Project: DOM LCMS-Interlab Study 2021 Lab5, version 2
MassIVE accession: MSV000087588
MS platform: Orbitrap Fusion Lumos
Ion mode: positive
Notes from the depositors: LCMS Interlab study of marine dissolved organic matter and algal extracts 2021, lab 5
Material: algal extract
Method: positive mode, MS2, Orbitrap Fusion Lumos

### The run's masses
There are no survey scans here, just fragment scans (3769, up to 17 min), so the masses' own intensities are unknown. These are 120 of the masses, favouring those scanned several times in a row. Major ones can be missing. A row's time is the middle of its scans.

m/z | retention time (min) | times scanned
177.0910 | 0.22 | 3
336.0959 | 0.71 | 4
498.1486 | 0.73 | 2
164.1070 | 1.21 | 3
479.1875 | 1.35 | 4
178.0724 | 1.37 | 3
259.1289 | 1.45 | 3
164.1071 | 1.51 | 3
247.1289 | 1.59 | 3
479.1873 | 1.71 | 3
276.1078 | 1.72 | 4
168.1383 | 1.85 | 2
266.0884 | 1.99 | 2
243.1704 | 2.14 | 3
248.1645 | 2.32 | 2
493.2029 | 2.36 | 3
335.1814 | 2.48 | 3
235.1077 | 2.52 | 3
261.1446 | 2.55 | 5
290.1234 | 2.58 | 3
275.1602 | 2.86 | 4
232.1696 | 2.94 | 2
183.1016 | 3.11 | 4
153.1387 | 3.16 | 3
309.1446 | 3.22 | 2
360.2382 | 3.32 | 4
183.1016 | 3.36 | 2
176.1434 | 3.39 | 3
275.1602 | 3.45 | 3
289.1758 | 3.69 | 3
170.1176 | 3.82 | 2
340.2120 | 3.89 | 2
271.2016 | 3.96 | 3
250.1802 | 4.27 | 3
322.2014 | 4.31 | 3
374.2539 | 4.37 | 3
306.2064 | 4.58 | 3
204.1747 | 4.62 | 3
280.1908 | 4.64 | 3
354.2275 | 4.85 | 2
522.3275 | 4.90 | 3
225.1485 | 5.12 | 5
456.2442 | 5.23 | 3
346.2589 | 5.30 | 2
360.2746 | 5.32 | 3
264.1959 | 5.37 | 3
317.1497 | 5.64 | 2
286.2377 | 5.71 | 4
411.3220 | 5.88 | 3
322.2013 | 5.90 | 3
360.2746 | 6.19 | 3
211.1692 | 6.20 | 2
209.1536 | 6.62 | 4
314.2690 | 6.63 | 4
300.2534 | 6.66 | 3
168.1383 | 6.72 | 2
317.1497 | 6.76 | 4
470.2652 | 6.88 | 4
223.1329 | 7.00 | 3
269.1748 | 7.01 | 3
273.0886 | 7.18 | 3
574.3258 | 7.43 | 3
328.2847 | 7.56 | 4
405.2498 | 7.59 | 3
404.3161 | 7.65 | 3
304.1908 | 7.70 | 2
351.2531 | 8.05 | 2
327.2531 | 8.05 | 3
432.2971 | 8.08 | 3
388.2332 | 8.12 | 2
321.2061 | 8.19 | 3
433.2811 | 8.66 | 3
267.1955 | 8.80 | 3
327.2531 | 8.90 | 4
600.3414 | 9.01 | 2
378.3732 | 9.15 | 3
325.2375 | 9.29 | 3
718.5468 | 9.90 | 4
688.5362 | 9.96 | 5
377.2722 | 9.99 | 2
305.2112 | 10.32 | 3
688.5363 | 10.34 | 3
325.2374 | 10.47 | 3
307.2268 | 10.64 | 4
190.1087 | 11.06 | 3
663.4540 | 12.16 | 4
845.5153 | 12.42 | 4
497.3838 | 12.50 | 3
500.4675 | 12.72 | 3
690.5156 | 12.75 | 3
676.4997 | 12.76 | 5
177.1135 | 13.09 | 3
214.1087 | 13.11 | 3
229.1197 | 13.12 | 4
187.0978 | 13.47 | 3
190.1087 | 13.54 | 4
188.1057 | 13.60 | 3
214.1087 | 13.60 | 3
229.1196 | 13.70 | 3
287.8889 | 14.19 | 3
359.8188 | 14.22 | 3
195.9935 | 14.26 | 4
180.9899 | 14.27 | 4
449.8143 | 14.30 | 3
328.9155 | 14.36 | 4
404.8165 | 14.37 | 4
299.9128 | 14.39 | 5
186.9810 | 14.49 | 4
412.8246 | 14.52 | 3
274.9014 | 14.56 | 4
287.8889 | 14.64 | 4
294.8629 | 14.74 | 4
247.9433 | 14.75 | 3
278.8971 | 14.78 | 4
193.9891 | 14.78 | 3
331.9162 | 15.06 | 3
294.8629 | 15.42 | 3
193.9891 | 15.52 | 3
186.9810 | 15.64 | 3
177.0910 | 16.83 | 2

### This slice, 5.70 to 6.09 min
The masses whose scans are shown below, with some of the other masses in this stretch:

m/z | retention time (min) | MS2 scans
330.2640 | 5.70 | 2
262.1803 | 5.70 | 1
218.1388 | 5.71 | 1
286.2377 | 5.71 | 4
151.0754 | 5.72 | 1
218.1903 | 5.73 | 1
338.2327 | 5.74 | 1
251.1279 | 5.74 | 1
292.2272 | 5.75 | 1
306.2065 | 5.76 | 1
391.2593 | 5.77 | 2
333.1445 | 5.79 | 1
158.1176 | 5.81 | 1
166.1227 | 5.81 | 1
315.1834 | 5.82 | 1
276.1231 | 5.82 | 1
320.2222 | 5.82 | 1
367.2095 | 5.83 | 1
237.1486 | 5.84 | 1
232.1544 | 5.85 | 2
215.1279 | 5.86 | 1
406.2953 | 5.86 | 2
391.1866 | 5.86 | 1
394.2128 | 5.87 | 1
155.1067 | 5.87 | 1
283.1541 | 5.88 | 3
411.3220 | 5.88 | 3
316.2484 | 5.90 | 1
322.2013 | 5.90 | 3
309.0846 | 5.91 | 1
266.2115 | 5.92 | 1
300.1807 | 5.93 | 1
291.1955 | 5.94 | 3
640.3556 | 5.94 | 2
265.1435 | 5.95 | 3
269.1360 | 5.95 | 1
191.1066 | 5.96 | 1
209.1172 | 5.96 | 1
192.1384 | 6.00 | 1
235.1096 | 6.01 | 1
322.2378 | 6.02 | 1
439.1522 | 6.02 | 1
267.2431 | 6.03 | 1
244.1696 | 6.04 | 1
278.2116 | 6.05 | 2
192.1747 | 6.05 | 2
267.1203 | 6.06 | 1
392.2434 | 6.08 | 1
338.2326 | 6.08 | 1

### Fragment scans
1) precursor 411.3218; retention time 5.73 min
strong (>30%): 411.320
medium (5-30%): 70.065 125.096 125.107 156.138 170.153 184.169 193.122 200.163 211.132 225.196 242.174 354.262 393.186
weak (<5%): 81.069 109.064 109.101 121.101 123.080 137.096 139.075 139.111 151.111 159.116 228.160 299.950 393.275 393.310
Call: Ion C23H43N2O4+, likely [M+H]+ of C23H42N2O4; structure open. Estimated probability 0.81.
Peaks: 70.065 C4H8N+ | 81.069 C6H9+ | 109.064 C7H9O+ | 109.101 C8H13+ | 121.101 C9H13+ | 123.080 C8H11O+ | 125.096 C8H13O+ | 125.107 C7H13N2+ | 137.096 C9H13O+ | 139.075 C8H11O2+ | 139.111 C9H15O+ | 151.111 C10H15O+ | 156.138 C9H18NO+ | 159.116 C12H15+ | 170.153 C10H20NO+ | 184.169 C11H22NO+ | 193.122 C12H17O2+ | 200.163 C11H22NO2+ | 211.132 C12H19O3+ | 225.196 C13H25N2O+ | 228.160 C12H22NO3+ | 242.174 C13H24NO3+ | 393.310 C23H41N2O3+ (loss of H2O) | 411.320 precursor

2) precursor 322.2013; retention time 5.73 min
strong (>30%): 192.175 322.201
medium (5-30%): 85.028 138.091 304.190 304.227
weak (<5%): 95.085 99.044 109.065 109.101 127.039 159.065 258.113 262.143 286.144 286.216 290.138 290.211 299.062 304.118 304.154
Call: Ion formula C18H28NO4+; adduct and structure open. Estimated probability 0.95.
Peaks: 85.028 C4H5O2+ | 95.085 C7H11+ | 99.044 C5H7O2+ | 109.065 C7H9O+ | 109.101 C8H13+ | 127.039 C6H7O3+ | 138.091 C8H12NO+ | 159.065 C7H11O4+ | 192.175 C13H22N+ | 262.143 C15H20NO3+ (loss of C3H8O) | 304.190 C18H26NO3+ (loss of H2O) | 322.201 precursor

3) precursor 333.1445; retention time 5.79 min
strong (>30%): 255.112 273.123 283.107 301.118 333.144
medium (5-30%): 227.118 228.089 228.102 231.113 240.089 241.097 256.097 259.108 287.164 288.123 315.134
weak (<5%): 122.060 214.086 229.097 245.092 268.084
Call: Ion C17H21N2O5+, likely [M+H]+ of C17H20N2O5; structure open. Estimated probability 0.87.
Peaks: 122.060 C7H8NO+ | 214.086 C13H12NO2+ | 227.118 C14H15N2O+ | 228.102 C14H14NO2+ | 229.097 C13H13N2O2+ | 231.113 C13H15N2O2+ | 240.089 C14H12N2O2+• | 241.097 C14H13N2O2+ (loss of C3H8O3) | 245.092 C13H13N2O3+ (loss of C4H8O2) | 255.112 C15H15N2O2+ (loss of C2H6O3) | 256.097 C15H14NO3+ (loss of C2H7NO2) | 259.108 C14H15N2O3+ (loss of C3H6O2) | 273.123 C15H17N2O3+ (loss of C2H4O2) | 283.107 C16H15N2O3+ | 288.123 C16H18NO4+ (loss of CH3NO) | 301.118 C16H17N2O4+ (loss of CH4O) | 315.134 C17H19N2O4+ (loss of H2O) | 333.144 precursor

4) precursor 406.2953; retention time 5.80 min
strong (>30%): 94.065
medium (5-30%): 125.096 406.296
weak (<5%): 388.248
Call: Best ion formula, uncertain: C24H40NO4+. Estimated probability 0.80.
Peaks: 94.065 C6H8N+ | 125.096 C8H13O+ | 406.296 precursor

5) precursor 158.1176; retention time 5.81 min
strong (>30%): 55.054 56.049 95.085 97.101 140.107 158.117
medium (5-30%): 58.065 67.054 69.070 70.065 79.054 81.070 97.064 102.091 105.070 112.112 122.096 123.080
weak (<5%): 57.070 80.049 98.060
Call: Ion formula C8H16NO2+; adduct and structure open. Estimated probability 1.00.
Peaks: 55.054 C4H7+ | 56.049 C3H6N+ | 57.070 C4H9+ | 58.065 C3H8N+ | 67.054 C5H7+ (loss of C3H9NO2) | 69.070 C5H9+ (loss of C3H7NO2) | 70.065 C4H8N+ (loss of C4H8O2) | 79.054 C6H7+ | 80.049 C5H6N+ | 81.070 C6H9+ (loss of C2H7NO2) | 95.085 C7H11+ (loss of CH5NO2) | 97.064 C6H9O+ (loss of C2H7NO) | 97.101 C7H13+ (loss of CH3NO2) | 98.060 C5H8NO+ (loss of C3H8O) | 102.091 C5H12NO+ (loss of C3H4O) | 105.070 C8H9+ (loss of 2 H2O + NH3) | 112.112 C7H14N+ (loss of CH2O2) | 122.096 C8H12N+ (loss of 2 H2O) | 123.080 C8H11O+ (loss of H2O + NH3) | 140.107 C8H14NO+ (loss of H2O) | 158.117 precursor

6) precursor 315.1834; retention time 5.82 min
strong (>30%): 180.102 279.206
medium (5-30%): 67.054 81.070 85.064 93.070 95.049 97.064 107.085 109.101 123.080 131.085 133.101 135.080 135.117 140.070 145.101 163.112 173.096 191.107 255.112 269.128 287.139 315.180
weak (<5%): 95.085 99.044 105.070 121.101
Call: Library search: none. No formula scored well. Mass differences fit HCl to 279.206. Small ions: 163.112 C11H15O+, 145.101 C11H13+, 140.070 C7H10NO2+, 135.117 C10H15+, 135.080 C9H11O+, 133.101 C10H13+, 131.085 C10H11+, 123.080 C8H11O+, 109.101 C8H13+, 107.085 C8H11+, 97.064 C6H9O+, 95.049 C6H7O+, 93.070 C7H9+, 85.064 C5H9O+, 81.070 C6H9+, 67.054 C5H7+.

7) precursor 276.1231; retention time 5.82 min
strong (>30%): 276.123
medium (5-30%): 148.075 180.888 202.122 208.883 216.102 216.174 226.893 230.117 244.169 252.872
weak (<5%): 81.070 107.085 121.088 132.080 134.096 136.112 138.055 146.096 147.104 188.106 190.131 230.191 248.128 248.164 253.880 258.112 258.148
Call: Best ion formula, uncertain: C15H18NO4+. Estimated probability 0.79.
Peaks: 81.070 C6H9+ | 107.085 C8H11+ | 121.088 C8H11N+• | 132.080 C9H10N+ | 134.096 C9H12N+ | 136.112 C9H14N+ | 138.055 C7H8NO2+ | 146.096 C10H12N+ | 147.104 C10H13N+• | 148.075 C9H10NO+ | 188.106 C12H14NO+ (loss of C3H4O3) | 202.122 C13H16NO+ (loss of C2H2O3) | 216.102 C13H14NO2+ (loss of C2H4O2) | 230.117 C14H16NO2+ (loss of CH2O2) | 248.128 C14H18NO3+ (loss of CO) | 258.112 C15H16NO3+ (loss of H2O) | 276.123 precursor

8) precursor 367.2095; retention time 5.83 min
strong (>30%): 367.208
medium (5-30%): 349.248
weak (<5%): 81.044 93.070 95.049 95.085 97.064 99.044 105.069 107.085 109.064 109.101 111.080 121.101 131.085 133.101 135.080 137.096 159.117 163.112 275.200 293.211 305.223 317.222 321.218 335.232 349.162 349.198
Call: Best ion formula, uncertain: C18H32NaO6+. The call may need more than this one scan.

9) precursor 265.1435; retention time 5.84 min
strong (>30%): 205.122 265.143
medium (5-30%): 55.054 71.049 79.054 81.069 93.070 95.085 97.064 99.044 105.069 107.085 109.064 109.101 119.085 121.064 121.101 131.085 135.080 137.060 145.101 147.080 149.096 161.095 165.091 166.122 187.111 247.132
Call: Ion formula C15H21O4+; adduct and structure open. Estimated probability 1.00.
Possible structures (probability): artemisinin, CC1CCC2C(C)C(=O)OC3OC4(C)CCC1C32OO4 as [M+H-H2O]+: 0.17 | 3-Deoxy-11,13-dihydroisosecotanapartholide, CC(=O)CCC1C(C)C(=O)OC1C1=C(C)CCC1=O as [M+H]+: 0.03 | not listed: 0.80
Peaks: 55.054 C4H7+ | 71.049 C4H7O+ | 79.054 C6H7+ | 81.069 C6H9+ | 93.070 C7H9+ | 95.085 C7H11+ | 97.064 C6H9O+ | 99.044 C5H7O2+ | 105.069 C8H9+ | 107.085 C8H11+ | 109.064 C7H9O+ | 109.101 C8H13+ | 119.085 C9H11+ | 121.064 C8H9O+ | 121.101 C9H13+ | 131.085 C10H11+ | 135.080 C9H11O+ | 137.060 C8H9O2+ | 145.101 C11H13+ | 147.080 C10H11O+ | 149.096 C10H13O+ | 161.095 C11H13O+ | 165.091 C10H13O2+ | 187.111 C13H15O+ (loss of C2H6O3) | 205.122 C13H17O2+ (loss of C2H4O2) | 247.132 C15H19O3+ (loss of H2O) | 265.143 precursor

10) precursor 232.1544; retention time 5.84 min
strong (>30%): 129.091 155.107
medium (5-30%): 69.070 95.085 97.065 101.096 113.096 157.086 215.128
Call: Ion formula C11H22NO4+; adduct and structure open. Estimated probability 1.00.
Peaks: 69.070 C5H9+ | 95.085 C7H11+ | 97.065 C6H9O+ | 101.096 C6H13O+ | 113.096 C7H13O+ | 129.091 C7H13O2+ | 155.107 C9H15O2+ (loss of C2H7NO2) | 157.086 C8H13O3+ (loss of C3H9NO) | 215.128 C11H19O4+ (loss of NH3)

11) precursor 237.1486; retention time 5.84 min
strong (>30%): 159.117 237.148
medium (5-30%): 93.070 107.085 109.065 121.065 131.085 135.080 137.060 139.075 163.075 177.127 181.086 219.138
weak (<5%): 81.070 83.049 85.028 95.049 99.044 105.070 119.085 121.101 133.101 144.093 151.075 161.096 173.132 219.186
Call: Ion C14H21O3+, likely [M+H]+ of C14H20O3; structure open. Estimated probability 0.90.
Peaks: 81.070 C6H9+ | 83.049 C5H7O+ | 85.028 C4H5O2+ | 93.070 C7H9+ | 95.049 C6H7O+ | 99.044 C5H7O2+ | 105.070 C8H9+ | 107.085 C8H11+ | 109.065 C7H9O+ | 119.085 C9H11+ | 121.065 C8H9O+ | 121.101 C9H13+ | 131.085 C10H11+ | 133.101 C10H13+ | 135.080 C9H11O+ | 137.060 C8H9O2+ | 139.075 C8H11O2+ (loss of C6H10O) | 144.093 C11H12+• | 151.075 C9H11O2+ (loss of C5H10O) | 159.117 C12H15+ (loss of C2H6O3) | 161.096 C11H13O+ (loss of C3H8O2) | 163.075 C10H11O2+ (loss of C4H10O) | 173.132 C13H17+ (loss of CH2O2 + H2O) | 177.127 C12H17O+ (loss of C2H4O2) | 181.086 C10H13O3+ (loss of C4H8) | 219.138 C14H19O2+ (loss of H2O) | 237.148 precursor

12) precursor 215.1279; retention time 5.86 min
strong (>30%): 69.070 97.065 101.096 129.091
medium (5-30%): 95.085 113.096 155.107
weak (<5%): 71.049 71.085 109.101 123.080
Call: Ion formula C11H19O4+; adduct and structure open. Estimated probability 0.99.
Peaks: 69.070 C5H9+ | 71.049 C4H7O+ | 71.085 C5H11+ | 95.085 C7H11+ | 97.065 C6H9O+ | 101.096 C6H13O+ | 109.101 C8H13+ | 113.096 C7H13O+ | 123.080 C8H11O+ (loss of C3H8O3) | 129.091 C7H13O2+ (loss of C4H6O2) | 155.107 C9H15O2+ (loss of C2H4O2)

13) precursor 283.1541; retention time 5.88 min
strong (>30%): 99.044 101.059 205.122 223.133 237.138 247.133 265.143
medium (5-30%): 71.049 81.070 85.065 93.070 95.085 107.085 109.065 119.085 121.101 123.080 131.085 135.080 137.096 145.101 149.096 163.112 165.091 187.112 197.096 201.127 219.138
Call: Ion formula C15H23O5+; adduct and structure open. Estimated probability 1.00.
Peaks: 71.049 C4H7O+ | 81.070 C6H9+ | 85.065 C5H9O+ | 93.070 C7H9+ | 95.085 C7H11+ | 99.044 C5H7O2+ | 101.059 C5H9O2+ | 107.085 C8H11+ | 109.065 C7H9O+ | 119.085 C9H11+ | 121.101 C9H13+ | 123.080 C8H11O+ | 131.085 C10H11+ | 135.080 C9H11O+ | 137.096 C9H13O+ | 145.101 C11H13+ | 149.096 C10H13O+ | 163.112 C11H15O+ | 165.091 C10H13O2+ | 187.112 C13H15O+ | 197.096 C14H13O+ | 201.127 C14H17O+ | 205.122 C13H17O2+ (loss of C2H6O3) | 219.138 C14H19O2+ (loss of CH2O2 + H2O) | 223.133 C13H19O3+ (loss of C2H4O2) | 247.133 C15H19O3+ (loss of 2 H2O) | 265.143 C15H21O4+ (loss of H2O)

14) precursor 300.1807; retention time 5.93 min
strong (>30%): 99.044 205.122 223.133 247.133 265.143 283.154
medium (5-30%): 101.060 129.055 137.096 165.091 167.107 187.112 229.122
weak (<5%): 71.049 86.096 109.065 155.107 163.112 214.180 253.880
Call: Ion C15H26NO5+, likely [M+NH4]+ of C15H22O5; structure open. Estimated probability 0.99.
Possible structures for C15H22O5 [M+NH4]+ (probability): 2,5,8,11,14-Pentadecanepentone, CC(=O)CCC(=O)CCC(=O)CCC(=O)CCC(C)=O: 0.13 | not listed: 0.87
Peaks: 71.049 C4H7O+ | 99.044 C5H7O2+ | 101.060 C5H9O2+ | 109.065 C7H9O+ | 129.055 C6H9O3+ | 137.096 C9H13O+ | 155.107 C9H15O2+ | 163.112 C11H15O+ | 165.091 C10H13O2+ | 167.107 C10H15O2+ | 187.112 C13H15O+ | 205.122 C13H17O2+ | 214.180 C12H24NO2+ (loss of C3H2O3) | 223.133 C13H19O3+ (loss of C2H7NO2) | 229.122 C15H17O2+ | 247.133 C15H19O3+ (loss of 2 H2O + NH3) | 265.143 C15H21O4+ (loss of H2O + NH3) | 283.154 C15H23O5+ (loss of NH3)

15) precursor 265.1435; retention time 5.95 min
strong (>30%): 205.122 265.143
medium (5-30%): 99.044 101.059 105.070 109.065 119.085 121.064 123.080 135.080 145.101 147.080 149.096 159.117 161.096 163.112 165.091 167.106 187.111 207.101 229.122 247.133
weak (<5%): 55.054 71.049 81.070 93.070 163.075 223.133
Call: Comes out with scan 14, and together they fit one molecule, C15H22O5, as [M+NH4]+ there and [M+H-H2O]+ here. So this ion is probably C15H21O4+.
Peaks: 55.054 C4H7+ | 71.049 C4H7O+ | 81.070 C6H9+ | 93.070 C7H9+ | 99.044 C5H7O2+ | 101.059 C5H9O2+ | 105.070 C8H9+ | 109.065 C7H9O+ | 119.085 C9H11+ | 121.064 C8H9O+ | 123.080 C8H11O+ | 135.080 C9H11O+ | 145.101 C11H13+ | 147.080 C10H11O+ | 149.096 C10H13O+ | 159.117 C12H15+ | 161.096 C11H13O+ | 163.075 C10H11O2+ | 163.112 C11H15O+ | 165.091 C10H13O2+ | 167.106 C10H15O2+ (loss of C5H6O2) | 187.111 C13H15O+ (loss of C2H6O3) | 205.122 C13H17O2+ (loss of C2H4O2) | 207.101 C12H15O3+ (loss of C3H6O) | 223.133 C13H19O3+ (loss of C2H2O) | 229.122 C15H17O2+ (loss of 2 H2O) | 247.133 C15H19O3+ (loss of H2O) | 265.143 precursor

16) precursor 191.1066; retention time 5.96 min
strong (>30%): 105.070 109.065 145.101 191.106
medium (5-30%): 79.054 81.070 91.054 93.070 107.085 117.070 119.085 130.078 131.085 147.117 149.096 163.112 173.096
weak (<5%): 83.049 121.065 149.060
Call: Ion formula C12H15O2+; adduct and structure open. Estimated probability 1.00.
Peaks: 79.054 C6H7+ | 81.070 C6H9+ | 83.049 C5H7O+ | 91.054 C7H7+ | 93.070 C7H9+ (loss of C5H6O2) | 105.070 C8H9+ (loss of C4H6O2) | 107.085 C8H11+ (loss of C4H4O2) | 109.065 C7H9O+ (loss of C5H6O) | 117.070 C9H9+ (loss of C3H6O2) | 119.085 C9H11+ (loss of C3H4O2) | 121.065 C8H9O+ (loss of C4H6O) | 131.085 C10H11+ (loss of C2H4O2) | 145.101 C11H13+ (loss of CH2O2) | 147.117 C11H15+ (loss of CO2) | 149.060 C9H9O2+ (loss of C3H6) | 149.096 C10H13O+ (loss of C2H2O) | 163.112 C11H15O+ (loss of CO) | 173.096 C12H13O+ (loss of H2O) | 191.106 precursor

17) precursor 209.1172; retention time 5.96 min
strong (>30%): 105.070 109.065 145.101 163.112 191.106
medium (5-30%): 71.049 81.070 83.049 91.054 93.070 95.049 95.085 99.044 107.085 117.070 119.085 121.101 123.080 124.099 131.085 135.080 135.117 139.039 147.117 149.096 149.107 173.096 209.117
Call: Ion formula C12H17O3+; adduct and structure open. Estimated probability 1.00.
Peaks: 71.049 C4H7O+ | 81.070 C6H9+ | 83.049 C5H7O+ | 91.054 C7H7+ | 93.070 C7H9+ | 95.049 C6H7O+ | 95.085 C7H11+ | 99.044 C5H7O2+ | 105.070 C8H9+ | 107.085 C8H11+ | 109.065 C7H9O+ | 117.070 C9H9+ (loss of C3H8O3) | 119.085 C9H11+ (loss of C3H6O3) | 121.101 C9H13+ (loss of C3H4O3) | 123.080 C8H11O+ (loss of C4H6O2) | 131.085 C10H11+ (loss of C2H6O3) | 135.080 C9H11O+ (loss of C3H6O2) | 135.117 C10H15+ (loss of C2H2O3) | 139.039 C7H7O3+ (loss of C5H10) | 145.101 C11H13+ (loss of CH2O2 + H2O) | 147.117 C11H15+ (loss of CH2O3) | 149.096 C10H13O+ (loss of C2H4O2) | 163.112 C11H15O+ (loss of CH2O2) | 173.096 C12H13O+ (loss of 2 H2O) | 191.106 C12H15O2+ (loss of H2O) | 209.117 precursor

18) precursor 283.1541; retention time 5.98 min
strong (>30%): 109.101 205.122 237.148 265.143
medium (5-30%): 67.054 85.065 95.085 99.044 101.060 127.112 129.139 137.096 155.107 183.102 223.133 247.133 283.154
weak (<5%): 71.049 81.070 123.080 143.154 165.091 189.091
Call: Ion formula C15H23O5+; adduct and structure open. Estimated probability 1.00.
Peaks: 67.054 C5H7+ | 71.049 C4H7O+ | 81.070 C6H9+ | 85.065 C5H9O+ | 95.085 C7H11+ | 99.044 C5H7O2+ | 101.060 C5H9O2+ | 109.101 C8H13+ | 123.080 C8H11O+ | 127.112 C8H15O+ | 137.096 C9H13O+ | 155.107 C9H15O2+ | 165.091 C10H13O2+ | 183.102 C10H15O3+ | 189.091 C12H13O2+ | 205.122 C13H17O2+ (loss of C2H6O3) | 223.133 C13H19O3+ (loss of C2H4O2) | 237.148 C14H21O3+ (loss of CH2O2) | 247.133 C15H19O3+ (loss of 2 H2O) | 265.143 C15H21O4+ (loss of H2O) | 283.154 precursor

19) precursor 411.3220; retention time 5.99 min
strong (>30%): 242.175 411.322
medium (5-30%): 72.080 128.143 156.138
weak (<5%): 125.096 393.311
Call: Best ion formula, uncertain: C23H43N2O4+. Estimated probability 0.79.
Peaks: 72.080 C4H10N+ | 125.096 C8H13O+ | 128.143 C8H18N+ | 156.138 C9H18NO+ | 242.175 C13H24NO3+ | 393.311 C23H41N2O3+ (loss of H2O) | 411.322 precursor

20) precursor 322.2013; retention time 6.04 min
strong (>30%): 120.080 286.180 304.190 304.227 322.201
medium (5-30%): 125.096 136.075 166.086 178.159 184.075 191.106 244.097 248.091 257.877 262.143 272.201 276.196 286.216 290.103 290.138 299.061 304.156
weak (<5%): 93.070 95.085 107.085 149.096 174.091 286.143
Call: Ion C18H28NO4+, likely [M+H]+ of C18H27NO4; structure open. Estimated probability 0.81.
Peaks: 93.070 C7H9+ | 95.085 C7H11+ | 107.085 C8H11+ | 120.080 C8H10N+ | 125.096 C8H13O+ | 136.075 C8H10NO+ | 149.096 C10H13O+ | 166.086 C9H12NO2+ | 174.091 C11H12NO+ | 178.159 C12H20N+ | 191.106 C12H15O2+ | 262.143 C15H20NO3+ (loss of C3H8O) | 276.196 C17H26NO2+ (loss of CH2O2) | 286.180 C18H24NO2+ (loss of 2 H2O) | 304.190 C18H26NO3+ (loss of H2O) | 322.201 precursor

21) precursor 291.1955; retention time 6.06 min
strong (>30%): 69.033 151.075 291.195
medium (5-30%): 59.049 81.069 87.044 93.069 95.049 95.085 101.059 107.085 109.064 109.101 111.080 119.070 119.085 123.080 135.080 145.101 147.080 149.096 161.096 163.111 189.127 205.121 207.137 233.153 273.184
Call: Ion formula C18H27O3+; adduct and structure open. Estimated probability 1.00.
Peaks: 59.049 C3H7O+ | 69.033 C4H5O+ | 81.069 C6H9+ | 87.044 C4H7O2+ | 93.069 C7H9+ | 95.049 C6H7O+ | 95.085 C7H11+ | 101.059 C5H9O2+ | 107.085 C8H11+ | 109.064 C7H9O+ | 109.101 C8H13+ | 111.080 C7H11O+ | 119.070 C5H11O3+ | 119.085 C9H11+ | 123.080 C8H11O+ | 135.080 C9H11O+ | 145.101 C11H13+ | 147.080 C10H11O+ | 149.096 C10H13O+ | 151.075 C9H11O2+ | 161.096 C11H13O+ | 163.111 C11H15O+ | 189.127 C13H17O+ | 205.121 C13H17O2+ (loss of C5H10O) | 207.137 C13H19O2+ (loss of C5H8O) | 233.153 C15H21O2+ (loss of C3H6O) | 273.184 C18H25O2+ (loss of H2O) | 291.195 precursor

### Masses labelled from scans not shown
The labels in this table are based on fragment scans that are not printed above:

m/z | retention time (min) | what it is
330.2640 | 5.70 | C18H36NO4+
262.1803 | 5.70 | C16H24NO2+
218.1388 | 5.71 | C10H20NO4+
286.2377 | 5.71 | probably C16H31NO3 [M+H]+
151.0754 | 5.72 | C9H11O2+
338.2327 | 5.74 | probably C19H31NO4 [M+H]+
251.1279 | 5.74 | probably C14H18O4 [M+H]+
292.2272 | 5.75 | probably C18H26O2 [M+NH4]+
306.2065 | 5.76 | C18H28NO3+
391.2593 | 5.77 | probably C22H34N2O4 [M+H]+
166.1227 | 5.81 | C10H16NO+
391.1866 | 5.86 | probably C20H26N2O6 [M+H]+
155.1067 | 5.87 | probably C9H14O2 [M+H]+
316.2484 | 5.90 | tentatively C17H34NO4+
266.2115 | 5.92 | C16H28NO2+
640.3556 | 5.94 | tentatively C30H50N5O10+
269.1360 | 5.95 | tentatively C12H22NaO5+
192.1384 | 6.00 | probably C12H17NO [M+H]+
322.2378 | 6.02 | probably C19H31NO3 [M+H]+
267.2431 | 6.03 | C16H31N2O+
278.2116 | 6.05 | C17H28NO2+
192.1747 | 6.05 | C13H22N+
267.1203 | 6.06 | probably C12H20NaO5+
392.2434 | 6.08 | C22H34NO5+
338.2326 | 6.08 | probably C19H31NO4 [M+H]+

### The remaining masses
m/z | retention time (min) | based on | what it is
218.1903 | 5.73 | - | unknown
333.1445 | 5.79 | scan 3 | probably C17H20N2O5 [M+H]+
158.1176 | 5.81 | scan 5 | C8H16NO2+
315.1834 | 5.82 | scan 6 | unknown
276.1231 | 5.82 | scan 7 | tentatively C15H18NO4+
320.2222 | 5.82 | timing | probably [M+H-H2O]+ of the molecule that gives 338.2327 (C19H31NO4)
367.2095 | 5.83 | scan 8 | tentatively C18H32NaO6+
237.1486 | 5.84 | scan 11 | probably C14H20O3 [M+H]+
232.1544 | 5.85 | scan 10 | C11H22NO4+
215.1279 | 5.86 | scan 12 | C11H19O4+
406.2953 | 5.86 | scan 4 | tentatively C24H40NO4+
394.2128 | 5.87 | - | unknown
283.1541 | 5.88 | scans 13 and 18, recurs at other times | C15H23O5+ (perhaps background, or a peak's tail)
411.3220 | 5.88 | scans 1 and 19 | probably C23H42N2O4 [M+H]+
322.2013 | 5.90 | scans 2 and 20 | probably C18H27NO4 [M+H]+
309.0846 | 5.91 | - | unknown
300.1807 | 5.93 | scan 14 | probably C15H22O5 [M+NH4]+
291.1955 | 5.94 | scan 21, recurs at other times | C18H27O3+ (perhaps background, or a peak's tail)
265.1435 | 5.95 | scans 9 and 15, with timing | probably [M+H-H2O]+ of the molecule that gives 300.1807 (C15H22O5)
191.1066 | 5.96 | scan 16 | C12H15O2+
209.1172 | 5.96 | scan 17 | C12H17O3+
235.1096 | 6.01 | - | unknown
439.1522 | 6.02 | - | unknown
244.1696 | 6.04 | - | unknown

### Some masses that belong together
- At 5.74 min, 2 masses probably come from one molecule, C19H31NO4: 338.2327 [M+H]+ and 320.2222 [M+H-H2O]+.
- At 5.93 min, 2 masses probably come from one molecule, C15H22O5: 300.1807 [M+NH4]+ and 265.1435 [M+H-H2O]+.